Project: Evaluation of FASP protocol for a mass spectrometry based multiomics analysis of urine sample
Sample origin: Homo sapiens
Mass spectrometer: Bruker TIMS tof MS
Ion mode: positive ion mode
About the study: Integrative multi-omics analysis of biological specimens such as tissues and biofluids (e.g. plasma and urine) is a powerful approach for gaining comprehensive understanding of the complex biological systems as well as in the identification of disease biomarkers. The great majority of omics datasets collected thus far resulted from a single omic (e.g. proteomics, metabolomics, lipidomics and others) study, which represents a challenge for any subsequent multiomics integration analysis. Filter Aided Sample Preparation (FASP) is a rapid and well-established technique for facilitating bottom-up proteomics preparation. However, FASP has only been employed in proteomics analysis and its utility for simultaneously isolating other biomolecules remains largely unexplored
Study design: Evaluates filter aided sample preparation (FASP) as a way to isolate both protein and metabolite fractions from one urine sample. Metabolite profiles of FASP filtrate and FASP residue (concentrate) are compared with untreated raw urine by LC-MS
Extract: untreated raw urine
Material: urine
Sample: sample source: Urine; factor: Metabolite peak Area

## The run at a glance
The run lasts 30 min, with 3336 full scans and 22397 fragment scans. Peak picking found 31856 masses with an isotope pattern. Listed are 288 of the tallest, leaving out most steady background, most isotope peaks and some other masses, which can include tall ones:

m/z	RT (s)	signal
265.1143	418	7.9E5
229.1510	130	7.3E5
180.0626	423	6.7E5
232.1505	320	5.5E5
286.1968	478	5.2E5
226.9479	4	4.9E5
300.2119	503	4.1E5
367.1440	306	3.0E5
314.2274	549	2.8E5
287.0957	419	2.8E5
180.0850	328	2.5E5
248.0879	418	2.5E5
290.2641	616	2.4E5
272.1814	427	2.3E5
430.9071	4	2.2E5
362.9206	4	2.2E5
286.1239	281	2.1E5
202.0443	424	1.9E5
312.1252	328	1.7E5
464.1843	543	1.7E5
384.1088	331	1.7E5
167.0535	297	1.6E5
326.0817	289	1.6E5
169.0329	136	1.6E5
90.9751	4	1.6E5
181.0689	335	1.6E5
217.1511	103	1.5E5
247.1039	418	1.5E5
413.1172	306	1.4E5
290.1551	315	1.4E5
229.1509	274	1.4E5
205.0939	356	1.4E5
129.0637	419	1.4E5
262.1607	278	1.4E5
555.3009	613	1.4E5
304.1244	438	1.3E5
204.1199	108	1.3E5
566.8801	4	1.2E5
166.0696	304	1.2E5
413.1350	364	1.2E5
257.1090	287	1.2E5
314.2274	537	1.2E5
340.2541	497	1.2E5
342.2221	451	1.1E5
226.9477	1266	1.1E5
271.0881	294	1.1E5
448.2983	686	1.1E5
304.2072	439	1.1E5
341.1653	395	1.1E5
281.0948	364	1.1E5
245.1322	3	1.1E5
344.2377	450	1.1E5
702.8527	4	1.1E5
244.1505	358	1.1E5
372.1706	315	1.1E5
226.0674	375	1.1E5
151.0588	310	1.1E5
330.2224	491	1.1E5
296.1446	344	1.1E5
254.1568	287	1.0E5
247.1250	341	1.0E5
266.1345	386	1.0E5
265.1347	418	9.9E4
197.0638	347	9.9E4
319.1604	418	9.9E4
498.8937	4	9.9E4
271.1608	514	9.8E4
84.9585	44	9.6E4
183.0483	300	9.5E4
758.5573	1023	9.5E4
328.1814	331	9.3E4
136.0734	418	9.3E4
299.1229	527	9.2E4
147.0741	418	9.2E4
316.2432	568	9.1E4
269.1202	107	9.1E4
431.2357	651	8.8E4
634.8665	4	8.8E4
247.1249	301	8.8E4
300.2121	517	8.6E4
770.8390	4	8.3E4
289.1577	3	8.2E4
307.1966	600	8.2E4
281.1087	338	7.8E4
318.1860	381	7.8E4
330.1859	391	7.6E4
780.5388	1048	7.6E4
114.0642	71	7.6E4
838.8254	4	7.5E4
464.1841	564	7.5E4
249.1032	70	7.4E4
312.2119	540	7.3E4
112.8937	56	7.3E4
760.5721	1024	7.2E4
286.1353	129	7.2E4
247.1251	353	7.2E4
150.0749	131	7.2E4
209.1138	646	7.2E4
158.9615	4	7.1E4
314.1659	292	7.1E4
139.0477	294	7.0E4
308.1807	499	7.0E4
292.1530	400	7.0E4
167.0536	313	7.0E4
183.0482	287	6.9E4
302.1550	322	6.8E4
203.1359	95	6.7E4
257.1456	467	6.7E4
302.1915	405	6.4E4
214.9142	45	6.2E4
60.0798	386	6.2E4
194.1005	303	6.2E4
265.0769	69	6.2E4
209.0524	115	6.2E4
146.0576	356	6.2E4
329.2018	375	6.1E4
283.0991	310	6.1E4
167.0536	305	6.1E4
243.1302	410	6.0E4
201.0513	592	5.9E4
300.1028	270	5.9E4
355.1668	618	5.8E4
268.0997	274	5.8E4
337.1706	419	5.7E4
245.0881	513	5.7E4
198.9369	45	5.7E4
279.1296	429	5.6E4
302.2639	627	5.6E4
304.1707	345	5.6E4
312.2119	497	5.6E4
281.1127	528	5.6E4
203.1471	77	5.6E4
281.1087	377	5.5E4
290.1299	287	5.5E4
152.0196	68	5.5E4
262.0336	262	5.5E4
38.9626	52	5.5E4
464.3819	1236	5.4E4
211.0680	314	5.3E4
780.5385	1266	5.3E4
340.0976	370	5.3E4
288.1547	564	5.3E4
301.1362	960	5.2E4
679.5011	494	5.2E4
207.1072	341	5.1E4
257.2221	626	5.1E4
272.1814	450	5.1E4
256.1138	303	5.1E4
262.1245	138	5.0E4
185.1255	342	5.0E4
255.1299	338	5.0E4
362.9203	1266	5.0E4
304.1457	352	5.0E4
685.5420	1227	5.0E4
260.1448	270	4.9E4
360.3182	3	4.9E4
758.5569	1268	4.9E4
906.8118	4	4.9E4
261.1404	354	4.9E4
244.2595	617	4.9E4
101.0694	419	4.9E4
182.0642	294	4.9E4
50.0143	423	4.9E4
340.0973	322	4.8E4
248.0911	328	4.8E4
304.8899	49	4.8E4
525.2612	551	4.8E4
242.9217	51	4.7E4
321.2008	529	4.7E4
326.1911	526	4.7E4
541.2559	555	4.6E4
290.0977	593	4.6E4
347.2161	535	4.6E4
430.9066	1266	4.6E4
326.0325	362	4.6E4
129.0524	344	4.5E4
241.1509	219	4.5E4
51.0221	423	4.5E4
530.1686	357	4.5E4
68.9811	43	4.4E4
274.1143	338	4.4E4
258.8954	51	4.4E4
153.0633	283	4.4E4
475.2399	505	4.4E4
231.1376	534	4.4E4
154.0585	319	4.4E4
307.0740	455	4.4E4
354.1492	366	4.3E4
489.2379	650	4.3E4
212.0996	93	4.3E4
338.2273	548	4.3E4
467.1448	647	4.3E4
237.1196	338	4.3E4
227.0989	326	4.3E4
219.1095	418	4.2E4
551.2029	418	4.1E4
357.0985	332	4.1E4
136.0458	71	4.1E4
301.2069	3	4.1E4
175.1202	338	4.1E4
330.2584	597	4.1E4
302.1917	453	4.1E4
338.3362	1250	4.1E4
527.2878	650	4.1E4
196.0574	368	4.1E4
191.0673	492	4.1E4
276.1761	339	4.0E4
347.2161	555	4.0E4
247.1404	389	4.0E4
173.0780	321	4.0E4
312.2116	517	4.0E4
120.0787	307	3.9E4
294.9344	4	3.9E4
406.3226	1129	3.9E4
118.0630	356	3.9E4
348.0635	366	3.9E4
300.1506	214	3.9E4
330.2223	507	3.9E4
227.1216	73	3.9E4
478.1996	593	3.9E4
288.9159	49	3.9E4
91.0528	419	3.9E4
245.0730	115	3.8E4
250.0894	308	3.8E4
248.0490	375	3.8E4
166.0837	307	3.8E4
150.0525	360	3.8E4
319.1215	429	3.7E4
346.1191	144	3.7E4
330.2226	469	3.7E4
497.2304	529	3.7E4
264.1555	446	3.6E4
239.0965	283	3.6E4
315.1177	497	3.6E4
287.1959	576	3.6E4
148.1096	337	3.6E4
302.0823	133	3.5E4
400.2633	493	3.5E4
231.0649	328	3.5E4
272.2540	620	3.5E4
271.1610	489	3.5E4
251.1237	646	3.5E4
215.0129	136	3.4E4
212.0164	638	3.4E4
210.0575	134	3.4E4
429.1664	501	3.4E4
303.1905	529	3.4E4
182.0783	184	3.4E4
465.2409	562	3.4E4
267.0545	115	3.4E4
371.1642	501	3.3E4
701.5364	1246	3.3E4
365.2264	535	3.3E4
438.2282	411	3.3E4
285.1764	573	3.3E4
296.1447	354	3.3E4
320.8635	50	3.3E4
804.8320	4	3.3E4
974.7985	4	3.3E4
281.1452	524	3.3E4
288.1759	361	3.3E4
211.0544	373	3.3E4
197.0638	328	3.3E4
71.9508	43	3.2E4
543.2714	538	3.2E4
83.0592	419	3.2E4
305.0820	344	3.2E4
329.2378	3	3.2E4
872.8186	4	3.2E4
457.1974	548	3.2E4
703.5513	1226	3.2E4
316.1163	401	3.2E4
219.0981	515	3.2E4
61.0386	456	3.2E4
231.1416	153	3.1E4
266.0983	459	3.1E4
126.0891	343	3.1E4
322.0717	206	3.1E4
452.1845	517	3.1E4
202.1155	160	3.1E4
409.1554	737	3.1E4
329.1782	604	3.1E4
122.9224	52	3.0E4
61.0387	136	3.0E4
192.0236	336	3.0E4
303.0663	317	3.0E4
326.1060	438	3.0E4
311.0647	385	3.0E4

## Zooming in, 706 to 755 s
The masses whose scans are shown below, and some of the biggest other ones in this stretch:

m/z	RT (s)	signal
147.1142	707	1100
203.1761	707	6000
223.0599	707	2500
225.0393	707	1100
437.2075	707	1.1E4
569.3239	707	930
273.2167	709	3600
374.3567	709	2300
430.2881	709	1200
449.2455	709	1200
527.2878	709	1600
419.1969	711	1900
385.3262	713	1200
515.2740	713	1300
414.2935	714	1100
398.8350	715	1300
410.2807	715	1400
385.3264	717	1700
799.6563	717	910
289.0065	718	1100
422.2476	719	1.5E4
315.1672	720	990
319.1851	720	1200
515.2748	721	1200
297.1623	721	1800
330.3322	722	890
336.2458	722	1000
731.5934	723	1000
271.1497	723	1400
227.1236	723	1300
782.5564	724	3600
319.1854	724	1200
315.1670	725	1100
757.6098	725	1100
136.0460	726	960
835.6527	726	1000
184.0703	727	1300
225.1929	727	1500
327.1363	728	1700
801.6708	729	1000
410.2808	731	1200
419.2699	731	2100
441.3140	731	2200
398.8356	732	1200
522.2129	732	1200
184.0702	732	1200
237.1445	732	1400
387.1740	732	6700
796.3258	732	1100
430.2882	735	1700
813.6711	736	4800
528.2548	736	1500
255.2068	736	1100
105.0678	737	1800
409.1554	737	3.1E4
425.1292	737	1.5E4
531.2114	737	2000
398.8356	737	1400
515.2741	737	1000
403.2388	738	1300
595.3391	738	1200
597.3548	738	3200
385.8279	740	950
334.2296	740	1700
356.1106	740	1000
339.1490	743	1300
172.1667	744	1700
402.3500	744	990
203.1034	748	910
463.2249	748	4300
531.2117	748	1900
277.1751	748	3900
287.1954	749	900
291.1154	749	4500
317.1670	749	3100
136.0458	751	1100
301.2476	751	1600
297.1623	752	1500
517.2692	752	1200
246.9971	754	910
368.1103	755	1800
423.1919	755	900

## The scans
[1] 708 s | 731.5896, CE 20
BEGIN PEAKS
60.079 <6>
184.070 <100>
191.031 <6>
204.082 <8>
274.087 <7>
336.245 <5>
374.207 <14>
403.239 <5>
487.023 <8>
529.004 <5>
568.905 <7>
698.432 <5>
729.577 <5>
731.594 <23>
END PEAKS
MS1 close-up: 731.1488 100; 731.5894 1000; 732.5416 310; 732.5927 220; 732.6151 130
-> Tentative composition C41H82N2O6P+. The selected precursor is its M+2 isotope peak.

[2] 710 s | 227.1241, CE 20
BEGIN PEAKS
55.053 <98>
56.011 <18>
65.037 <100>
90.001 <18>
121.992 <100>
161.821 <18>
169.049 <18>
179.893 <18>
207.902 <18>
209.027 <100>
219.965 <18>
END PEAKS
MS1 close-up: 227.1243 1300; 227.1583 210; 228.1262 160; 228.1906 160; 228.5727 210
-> By mass alone: 55.053 C4H7+.

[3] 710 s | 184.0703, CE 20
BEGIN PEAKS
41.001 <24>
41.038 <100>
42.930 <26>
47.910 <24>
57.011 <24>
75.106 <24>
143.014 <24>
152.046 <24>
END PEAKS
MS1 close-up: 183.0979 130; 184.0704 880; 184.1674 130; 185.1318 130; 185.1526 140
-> The ion is C5H15NO4P+. May be an in-source fragment. (p = 0.98).
Assigned peaks: 152.046 C4H11NO3P+ | 41.038 C3H5+ | 41.001 C2HO+

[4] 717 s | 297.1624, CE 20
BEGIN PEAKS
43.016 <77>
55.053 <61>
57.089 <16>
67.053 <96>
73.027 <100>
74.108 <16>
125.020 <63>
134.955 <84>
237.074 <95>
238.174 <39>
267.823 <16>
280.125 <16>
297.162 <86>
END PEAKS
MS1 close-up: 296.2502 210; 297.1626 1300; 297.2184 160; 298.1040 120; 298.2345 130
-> By mass alone: 73.027 C3H5O2+, 55.053 C4H7+, 43.016 C2H3O+.

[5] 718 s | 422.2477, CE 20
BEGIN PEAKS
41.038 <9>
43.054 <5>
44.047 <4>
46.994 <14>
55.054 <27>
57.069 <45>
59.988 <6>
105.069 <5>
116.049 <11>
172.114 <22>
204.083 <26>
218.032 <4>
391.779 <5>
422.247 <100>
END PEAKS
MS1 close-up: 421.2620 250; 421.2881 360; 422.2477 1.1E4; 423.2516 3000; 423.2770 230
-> By mass alone: 57.069 C4H9+, 55.054 C4H7+, 43.054 C3H7+, 41.038 C3H5+.

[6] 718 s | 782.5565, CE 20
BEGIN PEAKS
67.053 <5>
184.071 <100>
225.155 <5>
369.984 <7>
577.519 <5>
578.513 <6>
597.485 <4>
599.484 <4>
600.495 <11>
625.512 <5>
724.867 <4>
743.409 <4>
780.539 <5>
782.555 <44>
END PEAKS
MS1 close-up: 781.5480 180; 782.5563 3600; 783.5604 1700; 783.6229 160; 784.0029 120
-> The ion is C42H82NNaO8P+. (p = 0.95). Class: Glycerophospholipids. This ion alone may not settle the call.
Assigned peaks: 782.555 precursor | 600.495 C36H67NNaO4+

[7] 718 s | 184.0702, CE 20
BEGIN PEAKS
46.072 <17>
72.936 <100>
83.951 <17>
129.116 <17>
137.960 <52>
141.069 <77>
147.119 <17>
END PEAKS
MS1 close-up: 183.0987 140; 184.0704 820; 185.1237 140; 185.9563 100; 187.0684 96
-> The ion is C5H15NO4P+. May be an in-source fragment. Much of the strong signal is not assigned to this ion.

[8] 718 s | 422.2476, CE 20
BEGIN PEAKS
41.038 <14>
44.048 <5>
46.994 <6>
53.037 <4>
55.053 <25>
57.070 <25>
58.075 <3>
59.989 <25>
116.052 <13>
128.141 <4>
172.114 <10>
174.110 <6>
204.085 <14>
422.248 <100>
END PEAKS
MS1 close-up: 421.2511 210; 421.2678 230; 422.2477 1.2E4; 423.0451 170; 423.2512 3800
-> By mass alone: 128.141 C8H18N+, 57.070 C4H9+, 55.053 C4H7+, 44.048 C2H6N+, 41.038 C3H5+.

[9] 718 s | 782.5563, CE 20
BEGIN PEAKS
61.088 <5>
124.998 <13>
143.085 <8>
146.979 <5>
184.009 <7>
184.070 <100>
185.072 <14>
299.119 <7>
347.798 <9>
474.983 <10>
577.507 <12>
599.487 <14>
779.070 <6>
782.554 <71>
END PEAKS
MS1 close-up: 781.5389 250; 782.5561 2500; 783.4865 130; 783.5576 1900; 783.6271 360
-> Tentative composition C42H82NNaO8P+. (p = 0.68). Class: Glycerophospholipids.
Assigned peaks: 782.554 precursor | 143.085 C11H11+

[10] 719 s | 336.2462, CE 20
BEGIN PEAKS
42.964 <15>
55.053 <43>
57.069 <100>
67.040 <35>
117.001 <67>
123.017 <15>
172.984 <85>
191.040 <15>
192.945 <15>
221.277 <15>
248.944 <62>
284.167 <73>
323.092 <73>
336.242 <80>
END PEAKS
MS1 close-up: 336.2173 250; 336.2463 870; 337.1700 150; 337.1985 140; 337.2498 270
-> By mass alone: 57.069 C4H9+, 55.053 C4H7+.

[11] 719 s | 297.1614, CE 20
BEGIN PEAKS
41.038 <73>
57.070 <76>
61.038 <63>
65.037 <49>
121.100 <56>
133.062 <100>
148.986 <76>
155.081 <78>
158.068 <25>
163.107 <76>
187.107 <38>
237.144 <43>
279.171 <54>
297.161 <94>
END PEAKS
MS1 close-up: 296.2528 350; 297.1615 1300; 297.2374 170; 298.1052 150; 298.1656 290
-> By mass alone: 57.070 C4H9+, 41.038 C3H5+.

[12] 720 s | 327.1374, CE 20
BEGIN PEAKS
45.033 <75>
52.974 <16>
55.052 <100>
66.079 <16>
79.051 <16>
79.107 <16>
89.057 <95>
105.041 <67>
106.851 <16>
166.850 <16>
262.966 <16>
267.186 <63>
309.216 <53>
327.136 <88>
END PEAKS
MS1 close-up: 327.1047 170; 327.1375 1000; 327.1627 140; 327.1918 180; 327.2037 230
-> By mass alone: 55.052 C4H7+, 45.033 C2H5O+.

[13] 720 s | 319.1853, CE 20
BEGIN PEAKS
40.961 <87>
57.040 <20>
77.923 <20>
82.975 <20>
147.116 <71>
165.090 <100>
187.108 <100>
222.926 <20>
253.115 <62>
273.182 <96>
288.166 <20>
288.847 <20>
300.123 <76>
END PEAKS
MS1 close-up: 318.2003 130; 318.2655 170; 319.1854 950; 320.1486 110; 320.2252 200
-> Tentative composition C19H27O4+. A better scan would help confirm this. Much of the strong signal is not assigned to this ion.

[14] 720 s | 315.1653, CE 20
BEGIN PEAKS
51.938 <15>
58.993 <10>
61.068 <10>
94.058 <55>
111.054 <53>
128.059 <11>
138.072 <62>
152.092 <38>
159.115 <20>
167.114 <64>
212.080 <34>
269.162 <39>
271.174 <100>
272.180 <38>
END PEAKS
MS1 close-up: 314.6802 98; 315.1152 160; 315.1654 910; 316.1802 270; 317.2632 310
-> Mass differences fit CO2 to 271.174, CH2O2 to 269.162.

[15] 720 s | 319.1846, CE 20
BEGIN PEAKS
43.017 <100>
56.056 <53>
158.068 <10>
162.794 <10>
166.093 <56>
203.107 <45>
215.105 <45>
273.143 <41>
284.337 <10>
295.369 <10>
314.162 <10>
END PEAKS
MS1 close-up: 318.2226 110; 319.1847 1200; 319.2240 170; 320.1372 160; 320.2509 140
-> Tentative composition C19H27O4+. A better scan would help confirm this.

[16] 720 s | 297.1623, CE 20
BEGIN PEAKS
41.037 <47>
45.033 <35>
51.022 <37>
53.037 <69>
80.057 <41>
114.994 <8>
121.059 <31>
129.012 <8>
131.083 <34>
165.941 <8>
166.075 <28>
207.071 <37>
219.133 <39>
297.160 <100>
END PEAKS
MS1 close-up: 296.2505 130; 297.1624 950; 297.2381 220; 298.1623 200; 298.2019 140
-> By mass alone: 45.033 C2H5O+, 41.037 C3H5+.

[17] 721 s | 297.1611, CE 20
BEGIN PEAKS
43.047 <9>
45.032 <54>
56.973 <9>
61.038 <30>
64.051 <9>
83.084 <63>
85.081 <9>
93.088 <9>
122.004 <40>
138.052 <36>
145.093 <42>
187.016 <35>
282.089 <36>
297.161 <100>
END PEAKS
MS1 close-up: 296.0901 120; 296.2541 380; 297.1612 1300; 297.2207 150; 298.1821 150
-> By mass alone: 83.084 C6H11+, 45.032 C2H5O+.

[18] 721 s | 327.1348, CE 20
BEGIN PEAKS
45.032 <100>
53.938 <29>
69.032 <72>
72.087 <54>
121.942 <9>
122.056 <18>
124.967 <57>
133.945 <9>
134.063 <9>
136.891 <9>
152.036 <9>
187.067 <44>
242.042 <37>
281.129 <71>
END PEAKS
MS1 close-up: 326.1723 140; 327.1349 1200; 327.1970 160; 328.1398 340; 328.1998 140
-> Ranked ion formulas (unconfirmed): C15H23N2O4S+, score 0.46. Mass differences fit CH2O2 to 281.129. By mass alone: 45.032 C2H5O+.

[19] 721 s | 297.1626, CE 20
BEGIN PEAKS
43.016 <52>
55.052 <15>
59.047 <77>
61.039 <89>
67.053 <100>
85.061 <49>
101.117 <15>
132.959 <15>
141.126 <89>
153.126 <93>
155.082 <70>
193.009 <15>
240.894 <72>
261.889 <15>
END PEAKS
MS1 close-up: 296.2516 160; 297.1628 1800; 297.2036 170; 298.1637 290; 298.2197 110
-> Ranked ion formulas (unconfirmed): C11H25N2O7+, score 0.32. By mass alone: 59.047 C3H7O+, 55.052 C4H7+, 43.016 C2H3O+.

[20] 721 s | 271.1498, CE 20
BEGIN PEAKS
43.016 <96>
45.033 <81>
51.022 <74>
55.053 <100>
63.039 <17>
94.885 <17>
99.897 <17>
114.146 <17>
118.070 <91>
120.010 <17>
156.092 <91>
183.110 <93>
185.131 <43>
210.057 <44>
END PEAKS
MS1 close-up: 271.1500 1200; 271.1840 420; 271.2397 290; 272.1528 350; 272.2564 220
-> By mass alone: 55.053 C4H7+, 45.033 C2H5O+, 43.016 C2H3O+. The spectrum may be mixed.

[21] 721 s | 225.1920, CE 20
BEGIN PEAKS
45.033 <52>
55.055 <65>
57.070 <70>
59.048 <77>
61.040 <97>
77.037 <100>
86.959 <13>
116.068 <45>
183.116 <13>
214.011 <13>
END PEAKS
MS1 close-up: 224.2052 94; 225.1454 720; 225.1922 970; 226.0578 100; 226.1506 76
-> [M+H]+ of C13H24N2O; best candidate, uncertain: Dicyclohexylurea, O=C(NC1CCCCC1)NC1CCCCC1. A better scan would help confirm this. (p = 0.56).
Assigned peaks: 77.037 C6H5+ | 59.048 C3H7O+ | 57.070 C4H9+ | 55.055 C4H7+ | 45.033 C2H5O+
Candidates for C13H24N2O [M+H]+, with the chance of each: Dicyclohexylurea, O=C(NC1CCCCC1)NC1CCCCC1: 56% | not listed: 44%

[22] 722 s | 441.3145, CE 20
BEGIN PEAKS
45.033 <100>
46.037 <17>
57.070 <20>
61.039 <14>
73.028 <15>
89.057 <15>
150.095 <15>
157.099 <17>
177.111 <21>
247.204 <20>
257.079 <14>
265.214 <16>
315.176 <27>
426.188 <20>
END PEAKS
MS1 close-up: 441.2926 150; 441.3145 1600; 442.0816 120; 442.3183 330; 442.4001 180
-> By mass alone: 73.028 C3H5O2+, 57.070 C4H9+, 45.033 C2H5O+.

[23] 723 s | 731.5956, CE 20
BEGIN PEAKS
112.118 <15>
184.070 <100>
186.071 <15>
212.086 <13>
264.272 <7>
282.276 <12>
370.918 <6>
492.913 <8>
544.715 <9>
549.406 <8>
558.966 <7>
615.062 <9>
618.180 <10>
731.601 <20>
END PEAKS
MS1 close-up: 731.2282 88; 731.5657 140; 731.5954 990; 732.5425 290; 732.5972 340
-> Tentative composition C41H84N2O6P+.

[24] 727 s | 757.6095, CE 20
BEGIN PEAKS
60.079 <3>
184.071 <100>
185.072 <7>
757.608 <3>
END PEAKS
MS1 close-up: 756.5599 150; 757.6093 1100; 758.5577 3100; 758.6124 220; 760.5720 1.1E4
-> C43H86N2O6P+; most likely C43H85N2O6P as [M+H]+. No structure assigned. (p = 0.98). Class: Sphingolipids.
Assigned peaks: 184.071 C5H15NO4P+

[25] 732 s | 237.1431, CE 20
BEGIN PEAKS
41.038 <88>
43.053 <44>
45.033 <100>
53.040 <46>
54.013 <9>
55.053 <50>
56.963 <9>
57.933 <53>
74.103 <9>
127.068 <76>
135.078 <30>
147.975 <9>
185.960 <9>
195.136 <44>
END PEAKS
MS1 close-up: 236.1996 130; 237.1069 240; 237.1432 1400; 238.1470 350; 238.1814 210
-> By mass alone: 55.053 C4H7+, 45.033 C2H5O+, 43.053 C3H7+, 41.038 C3H5+.

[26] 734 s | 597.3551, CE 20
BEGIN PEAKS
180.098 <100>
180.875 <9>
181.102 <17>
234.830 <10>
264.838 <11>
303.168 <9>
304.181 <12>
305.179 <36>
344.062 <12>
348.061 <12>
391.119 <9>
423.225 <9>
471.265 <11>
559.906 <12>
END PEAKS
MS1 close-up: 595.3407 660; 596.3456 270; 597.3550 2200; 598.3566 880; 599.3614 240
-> [M+H]+ of C33H48N4O6; best candidate, uncertain: Stercobilinogen, CCC1C(=O)NC(Cc2[nH]c(Cc3[nH]c(CC4NC(=O)C(C)C4CC)c(C)c3CCC(=O)O)c(CCC(=O)O)c2C)C1C. (p = 0.66). Class: Tetrapyrroles and derivatives. A better scan would help confirm this.
Assigned peaks: 471.265 C30H35N2O3+ | 305.179 C12H25N4O5+ | 304.181 C20H22N3+
Candidates for C33H48N4O6 [M+H]+, with the chance of each: Stercobilinogen, CCC1C(=O)NC(Cc2[nH]c(Cc3[nH]c(CC4NC(=O)C(C)C4CC)c(C)c3CCC(=O)O)c(CCC(=O)O)c2C)C1C: 66% | not listed: 34%

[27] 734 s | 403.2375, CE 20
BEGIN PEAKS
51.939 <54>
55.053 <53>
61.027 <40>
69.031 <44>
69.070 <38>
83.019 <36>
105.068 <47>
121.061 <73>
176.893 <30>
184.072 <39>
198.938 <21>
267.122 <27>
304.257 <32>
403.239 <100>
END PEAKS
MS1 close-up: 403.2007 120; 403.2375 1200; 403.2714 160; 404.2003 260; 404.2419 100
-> By mass alone: 69.070 C5H9+, 61.027 C2H5O2+, 55.053 C4H7+.

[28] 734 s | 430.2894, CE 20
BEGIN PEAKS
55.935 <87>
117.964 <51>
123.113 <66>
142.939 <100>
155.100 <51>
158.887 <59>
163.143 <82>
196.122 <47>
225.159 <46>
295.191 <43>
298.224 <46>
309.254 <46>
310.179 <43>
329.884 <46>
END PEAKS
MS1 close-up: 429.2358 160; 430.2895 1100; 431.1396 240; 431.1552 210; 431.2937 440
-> Tentative composition C26H40NO4+. A better scan would help confirm this. Much of the strong signal is not assigned to this ion.

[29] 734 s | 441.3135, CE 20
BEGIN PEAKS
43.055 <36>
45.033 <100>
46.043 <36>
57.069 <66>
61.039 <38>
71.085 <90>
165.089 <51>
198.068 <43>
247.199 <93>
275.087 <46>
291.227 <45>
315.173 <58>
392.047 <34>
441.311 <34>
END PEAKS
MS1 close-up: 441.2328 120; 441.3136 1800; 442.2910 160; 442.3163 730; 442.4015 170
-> By mass alone: 71.085 C5H11+, 57.069 C4H9+, 45.033 C2H5O+, 43.055 C3H7+.

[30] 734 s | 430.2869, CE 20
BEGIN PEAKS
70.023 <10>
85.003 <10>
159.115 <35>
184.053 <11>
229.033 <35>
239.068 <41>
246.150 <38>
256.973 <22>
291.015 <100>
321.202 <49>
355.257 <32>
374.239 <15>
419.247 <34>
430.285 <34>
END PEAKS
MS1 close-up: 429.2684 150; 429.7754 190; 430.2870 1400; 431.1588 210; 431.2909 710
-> Tentative composition C26H40NO4+. A better scan would help confirm this. Much of the strong signal is not assigned to this ion.

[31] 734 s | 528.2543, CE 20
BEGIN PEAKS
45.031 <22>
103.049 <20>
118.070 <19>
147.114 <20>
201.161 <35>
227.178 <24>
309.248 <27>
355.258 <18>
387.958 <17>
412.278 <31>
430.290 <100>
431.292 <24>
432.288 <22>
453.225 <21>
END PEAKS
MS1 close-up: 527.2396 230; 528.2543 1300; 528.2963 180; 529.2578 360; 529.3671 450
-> Tentative composition C29H38NO8+. The call may need more than this one scan.

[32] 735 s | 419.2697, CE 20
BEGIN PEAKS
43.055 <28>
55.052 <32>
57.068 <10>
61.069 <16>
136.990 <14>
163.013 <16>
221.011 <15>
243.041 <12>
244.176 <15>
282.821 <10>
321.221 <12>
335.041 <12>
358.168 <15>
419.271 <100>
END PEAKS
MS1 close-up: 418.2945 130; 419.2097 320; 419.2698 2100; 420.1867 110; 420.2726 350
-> By mass alone: 57.068 C4H9+, 55.052 C4H7+, 43.055 C3H7+.

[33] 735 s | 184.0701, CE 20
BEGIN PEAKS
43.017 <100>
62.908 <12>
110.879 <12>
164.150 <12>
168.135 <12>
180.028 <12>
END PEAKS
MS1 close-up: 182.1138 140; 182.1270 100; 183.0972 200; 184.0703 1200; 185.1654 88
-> The ion is C5H15NO4P+. May be an in-source fragment. (p = 0.98).
Assigned peaks: 43.017 C2H3O+

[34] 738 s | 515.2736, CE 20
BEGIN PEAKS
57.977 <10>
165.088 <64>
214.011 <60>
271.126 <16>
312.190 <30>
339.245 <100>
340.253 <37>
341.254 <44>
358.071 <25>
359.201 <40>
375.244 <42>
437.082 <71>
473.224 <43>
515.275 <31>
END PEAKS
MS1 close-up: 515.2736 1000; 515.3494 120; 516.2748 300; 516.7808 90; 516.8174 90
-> Mass differences fit C3H6 to 473.224, C6H8O6 to 339.245.

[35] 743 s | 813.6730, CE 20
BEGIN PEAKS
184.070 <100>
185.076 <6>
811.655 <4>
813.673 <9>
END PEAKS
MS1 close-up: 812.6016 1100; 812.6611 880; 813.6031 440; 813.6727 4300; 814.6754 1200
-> Lipid SM 42:2;O2 (C47H93N2O6P, [M+H]+); chains and positions are not fixed. (p = 0.93).
Assigned peaks: 813.673 precursor | 184.070 C5H15NO4P+

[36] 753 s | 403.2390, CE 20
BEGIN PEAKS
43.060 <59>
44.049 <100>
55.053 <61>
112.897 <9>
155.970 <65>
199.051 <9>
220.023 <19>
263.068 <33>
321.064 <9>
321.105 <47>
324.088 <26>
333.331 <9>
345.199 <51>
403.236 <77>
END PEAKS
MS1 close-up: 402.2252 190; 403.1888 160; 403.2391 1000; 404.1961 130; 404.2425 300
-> By mass alone: 55.053 C4H7+, 44.049 C2H6N+.

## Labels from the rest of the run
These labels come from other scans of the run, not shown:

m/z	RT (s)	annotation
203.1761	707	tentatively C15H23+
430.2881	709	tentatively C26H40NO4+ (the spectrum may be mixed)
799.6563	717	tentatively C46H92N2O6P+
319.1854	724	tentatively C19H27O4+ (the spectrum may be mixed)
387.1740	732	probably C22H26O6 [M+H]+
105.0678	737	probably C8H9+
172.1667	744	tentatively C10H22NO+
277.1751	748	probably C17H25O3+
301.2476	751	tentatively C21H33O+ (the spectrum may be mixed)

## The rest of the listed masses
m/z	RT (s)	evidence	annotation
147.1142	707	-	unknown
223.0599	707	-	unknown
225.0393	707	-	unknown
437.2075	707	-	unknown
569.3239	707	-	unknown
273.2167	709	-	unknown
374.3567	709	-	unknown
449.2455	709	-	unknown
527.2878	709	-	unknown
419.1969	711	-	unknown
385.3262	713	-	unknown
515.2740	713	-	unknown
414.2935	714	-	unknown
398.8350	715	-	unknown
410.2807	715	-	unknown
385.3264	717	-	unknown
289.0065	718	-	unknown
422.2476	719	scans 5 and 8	unknown
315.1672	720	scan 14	unknown
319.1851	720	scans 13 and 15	tentatively C19H27O4+ (the spectrum may be mixed)
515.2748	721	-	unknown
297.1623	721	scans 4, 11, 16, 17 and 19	unknown
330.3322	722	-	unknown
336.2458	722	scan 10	unknown
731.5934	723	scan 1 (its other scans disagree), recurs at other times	perhaps an isotope peak of C41H82N2O6P+ (perhaps background, or a peak's tail)
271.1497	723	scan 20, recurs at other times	unknown (perhaps background, or a peak's tail)
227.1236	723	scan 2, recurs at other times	unknown (perhaps background, or a peak's tail)
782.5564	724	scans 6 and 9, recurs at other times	probably C42H82NNaO8P+ (perhaps background, or a peak's tail)
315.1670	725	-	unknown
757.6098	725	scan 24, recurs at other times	probably C43H85N2O6P [M+H]+ (perhaps background, or a peak's tail)
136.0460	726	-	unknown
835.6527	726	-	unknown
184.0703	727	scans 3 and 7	probably C5H15NO4P+
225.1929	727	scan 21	tentatively Dicyclohexylurea, C13H24N2O [M+H]+, usually a lab contaminant
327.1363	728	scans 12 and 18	unknown
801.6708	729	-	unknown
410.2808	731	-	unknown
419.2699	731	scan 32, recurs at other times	unknown (perhaps background, or a peak's tail)
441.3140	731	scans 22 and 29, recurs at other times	unknown (perhaps background, or a peak's tail)
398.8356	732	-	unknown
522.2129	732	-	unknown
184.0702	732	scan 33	probably C5H15NO4P+
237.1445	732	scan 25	unknown
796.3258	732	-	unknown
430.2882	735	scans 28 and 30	tentatively C26H40NO4+ (the spectrum may be mixed)
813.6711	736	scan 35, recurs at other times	SM 42:2;O2, C47H93N2O6P [M+H]+ (perhaps background, or a peak's tail)
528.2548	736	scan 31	tentatively C29H38NO8+
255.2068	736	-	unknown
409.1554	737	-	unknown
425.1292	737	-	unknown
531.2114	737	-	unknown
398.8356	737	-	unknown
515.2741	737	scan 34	unknown
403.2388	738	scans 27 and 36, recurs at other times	unknown (perhaps background, or a peak's tail)
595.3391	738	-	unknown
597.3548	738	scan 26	tentatively Stercobilinogen, C33H48N4O6 [M+H]+
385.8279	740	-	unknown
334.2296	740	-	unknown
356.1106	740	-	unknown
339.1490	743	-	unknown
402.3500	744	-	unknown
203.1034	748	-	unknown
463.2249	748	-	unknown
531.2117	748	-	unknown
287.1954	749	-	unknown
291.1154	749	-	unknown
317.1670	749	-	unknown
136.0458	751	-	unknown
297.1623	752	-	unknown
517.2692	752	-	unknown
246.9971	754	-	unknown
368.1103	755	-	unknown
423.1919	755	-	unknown